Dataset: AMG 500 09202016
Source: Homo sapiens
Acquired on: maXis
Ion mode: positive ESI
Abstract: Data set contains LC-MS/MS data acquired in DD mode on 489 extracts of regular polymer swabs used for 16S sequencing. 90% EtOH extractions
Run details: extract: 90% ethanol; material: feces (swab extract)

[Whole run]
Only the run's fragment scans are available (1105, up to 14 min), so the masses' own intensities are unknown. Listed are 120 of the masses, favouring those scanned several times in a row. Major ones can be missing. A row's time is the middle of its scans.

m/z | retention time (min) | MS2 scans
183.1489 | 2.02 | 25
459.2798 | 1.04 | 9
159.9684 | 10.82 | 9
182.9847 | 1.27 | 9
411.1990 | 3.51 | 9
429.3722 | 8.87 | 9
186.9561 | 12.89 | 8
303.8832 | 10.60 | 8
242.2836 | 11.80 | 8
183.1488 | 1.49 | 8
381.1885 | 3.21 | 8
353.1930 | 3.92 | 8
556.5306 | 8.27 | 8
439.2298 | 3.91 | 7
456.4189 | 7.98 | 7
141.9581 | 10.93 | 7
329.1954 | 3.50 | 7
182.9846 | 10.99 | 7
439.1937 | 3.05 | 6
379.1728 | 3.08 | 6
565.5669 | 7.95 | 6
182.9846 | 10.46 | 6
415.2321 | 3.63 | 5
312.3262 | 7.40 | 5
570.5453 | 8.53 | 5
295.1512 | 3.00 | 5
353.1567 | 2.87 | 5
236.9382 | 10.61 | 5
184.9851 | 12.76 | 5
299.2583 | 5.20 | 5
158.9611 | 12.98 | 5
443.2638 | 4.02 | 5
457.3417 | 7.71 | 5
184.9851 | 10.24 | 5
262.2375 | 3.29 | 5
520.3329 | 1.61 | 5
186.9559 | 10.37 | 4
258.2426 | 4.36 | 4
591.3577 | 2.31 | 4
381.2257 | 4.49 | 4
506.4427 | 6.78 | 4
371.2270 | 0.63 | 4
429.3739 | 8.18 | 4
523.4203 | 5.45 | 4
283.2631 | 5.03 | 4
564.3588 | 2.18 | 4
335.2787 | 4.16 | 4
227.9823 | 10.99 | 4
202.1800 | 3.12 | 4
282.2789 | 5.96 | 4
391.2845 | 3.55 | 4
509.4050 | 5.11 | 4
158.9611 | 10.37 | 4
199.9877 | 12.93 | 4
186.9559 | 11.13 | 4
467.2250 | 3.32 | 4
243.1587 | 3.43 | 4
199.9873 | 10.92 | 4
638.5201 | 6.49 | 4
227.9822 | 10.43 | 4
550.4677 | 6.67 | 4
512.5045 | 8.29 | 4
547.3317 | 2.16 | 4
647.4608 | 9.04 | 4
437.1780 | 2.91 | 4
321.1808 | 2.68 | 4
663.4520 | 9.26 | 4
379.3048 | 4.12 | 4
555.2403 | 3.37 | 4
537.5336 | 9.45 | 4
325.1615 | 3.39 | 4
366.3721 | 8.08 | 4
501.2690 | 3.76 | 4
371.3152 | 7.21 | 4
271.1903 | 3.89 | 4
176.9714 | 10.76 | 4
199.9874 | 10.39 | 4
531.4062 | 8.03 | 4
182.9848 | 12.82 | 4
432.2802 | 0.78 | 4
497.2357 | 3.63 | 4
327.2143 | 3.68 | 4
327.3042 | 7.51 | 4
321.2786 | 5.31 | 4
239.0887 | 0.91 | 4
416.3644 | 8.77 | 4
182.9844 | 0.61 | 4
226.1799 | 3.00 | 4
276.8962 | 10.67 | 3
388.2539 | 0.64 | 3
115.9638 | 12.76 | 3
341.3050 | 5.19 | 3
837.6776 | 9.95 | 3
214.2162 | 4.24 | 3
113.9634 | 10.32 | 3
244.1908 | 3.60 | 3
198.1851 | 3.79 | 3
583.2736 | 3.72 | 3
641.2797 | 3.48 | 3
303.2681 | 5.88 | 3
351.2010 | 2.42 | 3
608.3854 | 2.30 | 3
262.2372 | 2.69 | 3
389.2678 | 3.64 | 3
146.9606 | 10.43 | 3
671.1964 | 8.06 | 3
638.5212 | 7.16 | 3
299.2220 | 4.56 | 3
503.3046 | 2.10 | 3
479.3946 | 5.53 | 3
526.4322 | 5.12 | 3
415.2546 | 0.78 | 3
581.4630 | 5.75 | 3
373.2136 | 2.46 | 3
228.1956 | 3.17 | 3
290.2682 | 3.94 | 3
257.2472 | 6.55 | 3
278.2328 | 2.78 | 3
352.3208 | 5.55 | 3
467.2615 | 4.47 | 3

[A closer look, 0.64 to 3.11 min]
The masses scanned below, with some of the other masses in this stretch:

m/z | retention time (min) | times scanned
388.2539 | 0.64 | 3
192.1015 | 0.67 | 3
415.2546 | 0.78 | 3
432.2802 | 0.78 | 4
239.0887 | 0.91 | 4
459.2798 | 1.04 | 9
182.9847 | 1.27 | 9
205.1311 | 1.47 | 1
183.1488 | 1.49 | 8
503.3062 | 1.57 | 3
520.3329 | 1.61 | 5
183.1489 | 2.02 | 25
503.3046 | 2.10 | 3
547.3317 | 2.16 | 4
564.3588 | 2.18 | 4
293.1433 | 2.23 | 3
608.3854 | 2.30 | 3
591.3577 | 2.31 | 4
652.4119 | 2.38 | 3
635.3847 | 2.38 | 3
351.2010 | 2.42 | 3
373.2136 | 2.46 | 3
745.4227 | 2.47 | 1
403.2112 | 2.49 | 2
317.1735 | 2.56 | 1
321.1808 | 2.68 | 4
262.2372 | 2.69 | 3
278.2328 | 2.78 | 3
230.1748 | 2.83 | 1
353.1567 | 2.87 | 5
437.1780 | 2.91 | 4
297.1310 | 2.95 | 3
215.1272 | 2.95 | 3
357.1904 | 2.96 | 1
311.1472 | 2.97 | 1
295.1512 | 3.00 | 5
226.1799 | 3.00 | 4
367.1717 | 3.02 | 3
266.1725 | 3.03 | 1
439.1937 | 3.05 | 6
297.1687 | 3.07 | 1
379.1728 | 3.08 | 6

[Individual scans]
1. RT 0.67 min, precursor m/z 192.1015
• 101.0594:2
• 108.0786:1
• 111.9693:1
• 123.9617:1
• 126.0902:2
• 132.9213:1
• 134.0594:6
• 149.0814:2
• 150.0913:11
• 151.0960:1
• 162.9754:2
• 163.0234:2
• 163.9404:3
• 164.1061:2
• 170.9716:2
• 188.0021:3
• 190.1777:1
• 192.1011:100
Composition C11H14NO2+; not identified further.
Peak formulas, by exact mass: m/z 192.1011 C11H14NO2+ (precursor); m/z 164.1061 C10H14NO+ (loss of CO); m/z 150.0913 C9H12NO+ (loss of C2H2O); m/z 134.0594 C8H8NO+ (loss of C3H6O); m/z 126.0902 C7H12NO+ (loss of C4H2O); m/z 101.0594 C5H9O2+ (loss of C6H5N)

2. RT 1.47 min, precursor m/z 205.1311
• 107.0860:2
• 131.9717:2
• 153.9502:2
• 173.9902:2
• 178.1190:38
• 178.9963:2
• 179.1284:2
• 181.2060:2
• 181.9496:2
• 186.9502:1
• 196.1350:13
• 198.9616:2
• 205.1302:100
Composition C10H18N2NaO+; not identified further.
Peak formulas, by exact mass: m/z 205.1302 C10H18N2NaO+ (precursor); m/z 178.1190 C9H17NNaO+ (loss of HCN); m/z 107.0860 C8H11+ (loss of C2H7N2NaO)

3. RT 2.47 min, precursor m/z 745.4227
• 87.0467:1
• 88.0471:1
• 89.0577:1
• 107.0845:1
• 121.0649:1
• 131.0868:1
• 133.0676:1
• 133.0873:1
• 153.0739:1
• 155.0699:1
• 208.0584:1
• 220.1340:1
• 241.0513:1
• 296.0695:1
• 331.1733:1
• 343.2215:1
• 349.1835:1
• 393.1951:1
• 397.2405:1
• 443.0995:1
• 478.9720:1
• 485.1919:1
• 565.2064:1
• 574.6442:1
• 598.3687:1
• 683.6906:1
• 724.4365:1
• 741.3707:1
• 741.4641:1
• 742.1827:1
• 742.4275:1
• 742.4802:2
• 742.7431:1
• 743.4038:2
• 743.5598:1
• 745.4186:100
Ion formula probably C32H66NaO17+. A better scan would help confirm this.

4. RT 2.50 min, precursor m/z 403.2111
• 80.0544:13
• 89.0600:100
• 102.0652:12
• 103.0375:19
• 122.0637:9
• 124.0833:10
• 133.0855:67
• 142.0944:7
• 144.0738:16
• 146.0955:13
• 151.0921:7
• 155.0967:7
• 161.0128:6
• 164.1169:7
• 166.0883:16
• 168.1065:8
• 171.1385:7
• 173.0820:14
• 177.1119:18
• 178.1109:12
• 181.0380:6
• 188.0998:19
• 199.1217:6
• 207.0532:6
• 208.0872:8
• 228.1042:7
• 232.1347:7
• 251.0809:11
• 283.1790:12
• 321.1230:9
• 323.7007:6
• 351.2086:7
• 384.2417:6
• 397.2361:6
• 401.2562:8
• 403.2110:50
Composition C23H31O6+; not identified further.
Peak formulas, by exact mass: m/z 403.2110 C23H31O6+ (precursor); m/z 171.1385 C10H19O2+

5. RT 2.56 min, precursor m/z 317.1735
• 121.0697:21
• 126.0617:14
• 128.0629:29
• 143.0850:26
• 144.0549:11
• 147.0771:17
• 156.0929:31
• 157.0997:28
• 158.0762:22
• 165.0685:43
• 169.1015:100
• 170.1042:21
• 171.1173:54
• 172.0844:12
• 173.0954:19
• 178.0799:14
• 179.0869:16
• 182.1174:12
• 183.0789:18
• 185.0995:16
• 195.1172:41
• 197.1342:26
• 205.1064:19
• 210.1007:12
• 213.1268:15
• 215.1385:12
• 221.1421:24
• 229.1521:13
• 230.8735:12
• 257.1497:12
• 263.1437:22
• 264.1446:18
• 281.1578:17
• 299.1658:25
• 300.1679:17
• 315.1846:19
Ion formula probably C19H25O4+.

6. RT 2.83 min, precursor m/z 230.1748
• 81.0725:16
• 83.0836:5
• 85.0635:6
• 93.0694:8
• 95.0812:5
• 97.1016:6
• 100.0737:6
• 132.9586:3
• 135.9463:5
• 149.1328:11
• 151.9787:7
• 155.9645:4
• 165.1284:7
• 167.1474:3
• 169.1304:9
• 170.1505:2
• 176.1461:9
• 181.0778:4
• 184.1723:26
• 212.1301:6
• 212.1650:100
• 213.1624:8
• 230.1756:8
Likely formula C12H23NO3 ([M+H]+, ion C12H24NO3+).
Peak formulas, by exact mass: m/z 230.1756 C12H24NO3+ (precursor); m/z 212.1650 C12H22NO2+ (loss of H2O); m/z 149.1328 C11H17+; m/z 97.1016 C7H13+; m/z 93.0694 C7H9+

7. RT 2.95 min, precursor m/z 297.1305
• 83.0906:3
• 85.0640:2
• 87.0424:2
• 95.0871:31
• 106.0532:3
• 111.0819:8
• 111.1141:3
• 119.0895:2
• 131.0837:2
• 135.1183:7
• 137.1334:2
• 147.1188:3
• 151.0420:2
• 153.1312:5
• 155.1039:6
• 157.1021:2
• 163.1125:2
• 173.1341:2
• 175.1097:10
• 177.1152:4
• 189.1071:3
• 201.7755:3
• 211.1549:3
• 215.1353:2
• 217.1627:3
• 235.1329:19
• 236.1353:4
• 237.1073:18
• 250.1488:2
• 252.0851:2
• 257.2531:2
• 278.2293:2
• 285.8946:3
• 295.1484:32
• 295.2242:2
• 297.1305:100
Composition C13H22NaO6+; not identified further. A better scan would help confirm this.

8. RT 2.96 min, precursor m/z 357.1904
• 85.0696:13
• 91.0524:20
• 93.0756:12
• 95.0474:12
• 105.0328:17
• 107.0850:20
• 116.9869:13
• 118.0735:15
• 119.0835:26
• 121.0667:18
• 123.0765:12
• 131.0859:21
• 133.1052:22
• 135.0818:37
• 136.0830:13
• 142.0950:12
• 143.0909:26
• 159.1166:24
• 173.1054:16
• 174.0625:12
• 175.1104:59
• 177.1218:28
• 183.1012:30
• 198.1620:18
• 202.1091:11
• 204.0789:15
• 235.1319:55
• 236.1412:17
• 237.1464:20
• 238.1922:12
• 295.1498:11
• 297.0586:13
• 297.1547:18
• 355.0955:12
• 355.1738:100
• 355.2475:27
Ion formula probably C18H29O7+. A better scan would help confirm this.

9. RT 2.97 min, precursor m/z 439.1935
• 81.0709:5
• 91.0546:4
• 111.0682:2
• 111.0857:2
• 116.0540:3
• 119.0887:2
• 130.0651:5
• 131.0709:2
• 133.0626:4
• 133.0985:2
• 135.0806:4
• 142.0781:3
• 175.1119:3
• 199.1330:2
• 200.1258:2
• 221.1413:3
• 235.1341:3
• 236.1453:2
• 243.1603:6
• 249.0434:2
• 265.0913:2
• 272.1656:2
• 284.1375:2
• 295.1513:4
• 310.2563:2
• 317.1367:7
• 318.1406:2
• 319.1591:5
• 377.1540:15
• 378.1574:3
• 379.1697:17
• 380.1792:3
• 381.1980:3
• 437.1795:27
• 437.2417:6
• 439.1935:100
Ion formula probably C20H32NaO9+. A better scan would help confirm this.
Peak formulas, by exact mass: m/z 439.1935 C20H32NaO9+ (precursor); m/z 380.1792 C18H29NaO7+•; m/z 379.1697 C18H28NaO7+ (loss of C2H4O2); m/z 377.1540 C18H26NaO7+ (loss of C2H6O2); m/z 295.1513 C14H24NaO5+; m/z 265.0913 C10H17O8+; m/z 243.1603 C13H23O4+; m/z 199.1330 C11H19O3+; m/z 175.1119 C12H15O+; m/z 142.0781 C11H10+•; m/z 135.0806 C9H11O+; m/z 133.0626 C7H10NaO+; m/z 91.0546 C7H7+

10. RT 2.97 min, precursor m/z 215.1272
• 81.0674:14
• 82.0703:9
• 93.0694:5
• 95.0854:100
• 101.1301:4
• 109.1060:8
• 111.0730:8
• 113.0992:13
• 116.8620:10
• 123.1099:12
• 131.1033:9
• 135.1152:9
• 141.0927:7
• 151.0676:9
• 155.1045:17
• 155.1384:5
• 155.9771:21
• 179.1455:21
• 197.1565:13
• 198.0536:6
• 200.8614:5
Likely formula C11H18O4 ([M+H]+, ion C11H19O4+).

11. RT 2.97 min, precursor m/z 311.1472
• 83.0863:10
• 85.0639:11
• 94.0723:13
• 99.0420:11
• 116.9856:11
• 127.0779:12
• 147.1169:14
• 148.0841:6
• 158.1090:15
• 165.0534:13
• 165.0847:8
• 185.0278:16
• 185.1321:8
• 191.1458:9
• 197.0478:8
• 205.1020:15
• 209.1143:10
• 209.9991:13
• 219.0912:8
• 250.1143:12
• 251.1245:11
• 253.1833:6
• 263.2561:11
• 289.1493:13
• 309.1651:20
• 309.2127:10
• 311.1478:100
Ion formula probably C14H24NaO6+. This ion alone may not settle the call.

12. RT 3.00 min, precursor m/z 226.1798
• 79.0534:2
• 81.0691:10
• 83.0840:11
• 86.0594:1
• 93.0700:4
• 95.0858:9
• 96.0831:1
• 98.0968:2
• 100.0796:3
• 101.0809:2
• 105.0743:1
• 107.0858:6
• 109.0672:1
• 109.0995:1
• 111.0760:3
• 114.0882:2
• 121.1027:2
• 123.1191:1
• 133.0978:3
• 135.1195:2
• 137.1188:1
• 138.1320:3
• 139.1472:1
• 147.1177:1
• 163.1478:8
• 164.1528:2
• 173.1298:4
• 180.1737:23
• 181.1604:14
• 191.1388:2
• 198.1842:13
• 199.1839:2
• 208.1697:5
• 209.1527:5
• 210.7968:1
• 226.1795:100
Composition C13H24NO2+; not identified further.
Peak formulas, by exact mass: m/z 226.1795 C13H24NO2+ (precursor); m/z 209.1527 C13H21O2+ (loss of NH3); m/z 208.1697 C13H22NO+ (loss of H2O); m/z 198.1842 C12H24NO+ (loss of CO); m/z 180.1737 C12H22N+ (loss of CH2O2); m/z 163.1478 C12H19+ (loss of CH5NO2); m/z 147.1177 C11H15+; m/z 139.1472 C10H19+ (loss of C3H5NO2); m/z 107.0858 C8H11+; m/z 98.0968 C6H12N+; m/z 95.0858 C7H11+; m/z 93.0700 C7H9+; m/z 86.0594 C4H8NO+; m/z 81.0691 C6H9+; m/z 79.0534 C6H7+

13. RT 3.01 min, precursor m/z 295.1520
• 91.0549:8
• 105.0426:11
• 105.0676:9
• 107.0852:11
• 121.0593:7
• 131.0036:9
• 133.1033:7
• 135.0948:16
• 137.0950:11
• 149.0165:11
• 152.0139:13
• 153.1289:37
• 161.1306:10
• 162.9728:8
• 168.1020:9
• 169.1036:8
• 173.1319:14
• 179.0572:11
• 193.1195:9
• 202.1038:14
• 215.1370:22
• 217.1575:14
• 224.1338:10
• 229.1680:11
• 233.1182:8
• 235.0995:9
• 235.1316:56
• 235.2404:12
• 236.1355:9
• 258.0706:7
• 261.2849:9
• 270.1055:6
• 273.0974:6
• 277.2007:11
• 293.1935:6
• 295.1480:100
Neutral losses: C2H4O2 to 235.1316. By mass alone: 173.1319 C13H17+, 107.0852 C8H11+, 91.0549 C7H7+. No confident formula. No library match.

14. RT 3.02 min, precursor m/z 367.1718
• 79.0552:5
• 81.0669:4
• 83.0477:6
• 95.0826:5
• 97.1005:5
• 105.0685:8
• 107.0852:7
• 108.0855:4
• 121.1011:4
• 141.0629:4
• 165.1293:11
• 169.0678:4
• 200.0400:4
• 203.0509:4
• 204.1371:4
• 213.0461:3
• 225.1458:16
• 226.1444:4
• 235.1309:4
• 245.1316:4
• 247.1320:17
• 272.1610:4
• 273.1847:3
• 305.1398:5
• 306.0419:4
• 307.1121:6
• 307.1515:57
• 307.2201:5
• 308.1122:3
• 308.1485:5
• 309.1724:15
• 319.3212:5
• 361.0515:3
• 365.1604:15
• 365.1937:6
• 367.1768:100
Neutral losses: C2H4O2 to 307.1515. By mass alone: 121.1011 C9H13+, 107.0852 C8H11+, 97.1005 C7H13+. No confident formula. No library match.

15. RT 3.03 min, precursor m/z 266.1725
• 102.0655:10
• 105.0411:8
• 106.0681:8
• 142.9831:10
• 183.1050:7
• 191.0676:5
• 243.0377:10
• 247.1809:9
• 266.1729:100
Composition C13H25NNaO3+; not identified further. This ion alone may not settle the call.

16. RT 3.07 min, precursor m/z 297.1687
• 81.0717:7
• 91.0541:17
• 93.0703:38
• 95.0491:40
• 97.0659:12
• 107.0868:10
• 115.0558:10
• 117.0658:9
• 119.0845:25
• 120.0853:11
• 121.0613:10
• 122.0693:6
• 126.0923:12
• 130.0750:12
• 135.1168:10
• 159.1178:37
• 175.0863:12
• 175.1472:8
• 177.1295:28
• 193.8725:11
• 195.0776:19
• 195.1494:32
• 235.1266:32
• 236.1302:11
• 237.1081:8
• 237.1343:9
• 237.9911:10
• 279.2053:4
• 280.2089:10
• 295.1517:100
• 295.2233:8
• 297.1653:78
By mass alone: 135.1168 C10H15+, 93.0703 C7H9+, 91.0541 C7H7+. No confident formula. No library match.

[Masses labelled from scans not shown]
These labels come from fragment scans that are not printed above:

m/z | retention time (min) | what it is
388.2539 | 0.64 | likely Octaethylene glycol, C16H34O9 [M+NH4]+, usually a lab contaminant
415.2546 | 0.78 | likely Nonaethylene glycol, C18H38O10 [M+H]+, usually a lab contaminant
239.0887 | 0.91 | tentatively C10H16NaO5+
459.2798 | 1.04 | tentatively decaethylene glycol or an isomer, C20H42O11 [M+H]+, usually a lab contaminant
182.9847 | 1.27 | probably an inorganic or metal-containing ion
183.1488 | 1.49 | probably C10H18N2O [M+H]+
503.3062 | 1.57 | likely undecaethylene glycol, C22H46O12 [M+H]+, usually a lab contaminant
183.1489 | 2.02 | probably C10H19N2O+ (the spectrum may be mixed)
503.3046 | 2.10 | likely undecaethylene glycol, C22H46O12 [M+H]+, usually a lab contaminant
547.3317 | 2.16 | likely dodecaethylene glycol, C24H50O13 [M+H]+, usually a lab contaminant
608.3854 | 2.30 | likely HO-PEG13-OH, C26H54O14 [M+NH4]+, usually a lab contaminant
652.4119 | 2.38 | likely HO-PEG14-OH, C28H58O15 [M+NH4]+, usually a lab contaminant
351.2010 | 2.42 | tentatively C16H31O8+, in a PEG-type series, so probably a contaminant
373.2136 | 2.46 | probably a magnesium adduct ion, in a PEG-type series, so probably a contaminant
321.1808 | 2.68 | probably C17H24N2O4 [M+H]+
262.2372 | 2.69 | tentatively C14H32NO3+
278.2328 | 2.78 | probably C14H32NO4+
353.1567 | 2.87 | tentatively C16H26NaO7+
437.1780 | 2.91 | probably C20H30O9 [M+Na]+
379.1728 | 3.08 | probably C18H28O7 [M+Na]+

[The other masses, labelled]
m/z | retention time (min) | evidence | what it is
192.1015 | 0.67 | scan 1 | C11H14NO2+
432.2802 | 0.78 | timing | probably [M+NH4]+ of the molecule that gives 415.2546 (likely Nonaethylene glycol), usually a lab contaminant
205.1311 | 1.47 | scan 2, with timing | probably [M+Na]+ of the molecule that gives 183.1488 (C10H18N2O)
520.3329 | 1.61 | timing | probably [M+NH4]+ of the molecule that gives 503.3062 (likely undecaethylene glycol), usually a lab contaminant
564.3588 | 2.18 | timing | probably [M+NH4]+ of the molecule that gives 547.3317 (likely dodecaethylene glycol), usually a lab contaminant
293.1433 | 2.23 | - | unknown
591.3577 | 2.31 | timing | probably [M+H]+ of the molecule that gives 608.3854 (likely HO-PEG13-OH), usually a lab contaminant
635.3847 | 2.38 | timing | probably [M+H]+ of the molecule that gives 652.4119 (likely HO-PEG14-OH), usually a lab contaminant
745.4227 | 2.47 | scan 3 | tentatively C32H66NaO17+
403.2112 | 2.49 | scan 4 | C23H31O6+
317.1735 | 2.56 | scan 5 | tentatively C19H25O4+
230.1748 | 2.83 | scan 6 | probably C12H23NO3 [M+H]+
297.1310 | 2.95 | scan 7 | probably C13H22NaO6+
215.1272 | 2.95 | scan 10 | probably C11H18O4 [M+H]+
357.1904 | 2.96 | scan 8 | tentatively C18H29O7+
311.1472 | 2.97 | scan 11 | tentatively C14H24NaO6+
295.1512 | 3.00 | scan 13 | unknown
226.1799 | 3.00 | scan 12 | C13H24NO2+
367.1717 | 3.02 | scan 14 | unknown
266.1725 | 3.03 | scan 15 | probably C13H25NNaO3+
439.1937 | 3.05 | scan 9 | tentatively C20H32NaO9+
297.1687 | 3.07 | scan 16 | unknown

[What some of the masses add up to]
- At 0.78 min, 2 masses probably come from one molecule, likely Nonaethylene glycol (C18H38O10), usually a lab contaminant: 415.2546 [M+H]+ and 432.2802 [M+NH4]+.
- At 1.49 min, 2 masses probably come from one molecule, C10H18N2O: 183.1488 [M+H]+ and 205.1311 [M+Na]+.
- At 1.57 min, 2 masses probably come from one molecule, likely undecaethylene glycol (C22H46O12), usually a lab contaminant: 503.3062 [M+H]+ and 520.3329 [M+NH4]+.
- At 2.16 min, 2 masses probably come from one molecule, likely dodecaethylene glycol (C24H50O13), usually a lab contaminant: 547.3317 [M+H]+ and 564.3588 [M+NH4]+.
- At 2.30 min, 2 masses probably come from one molecule, likely HO-PEG13-OH (C26H54O14), usually a lab contaminant: 608.3854 [M+NH4]+ and 591.3577 [M+H]+.
- At 2.38 min, 2 masses probably come from one molecule, likely HO-PEG14-OH (C28H58O15), usually a lab contaminant: 652.4119 [M+NH4]+ and 635.3847 [M+H]+.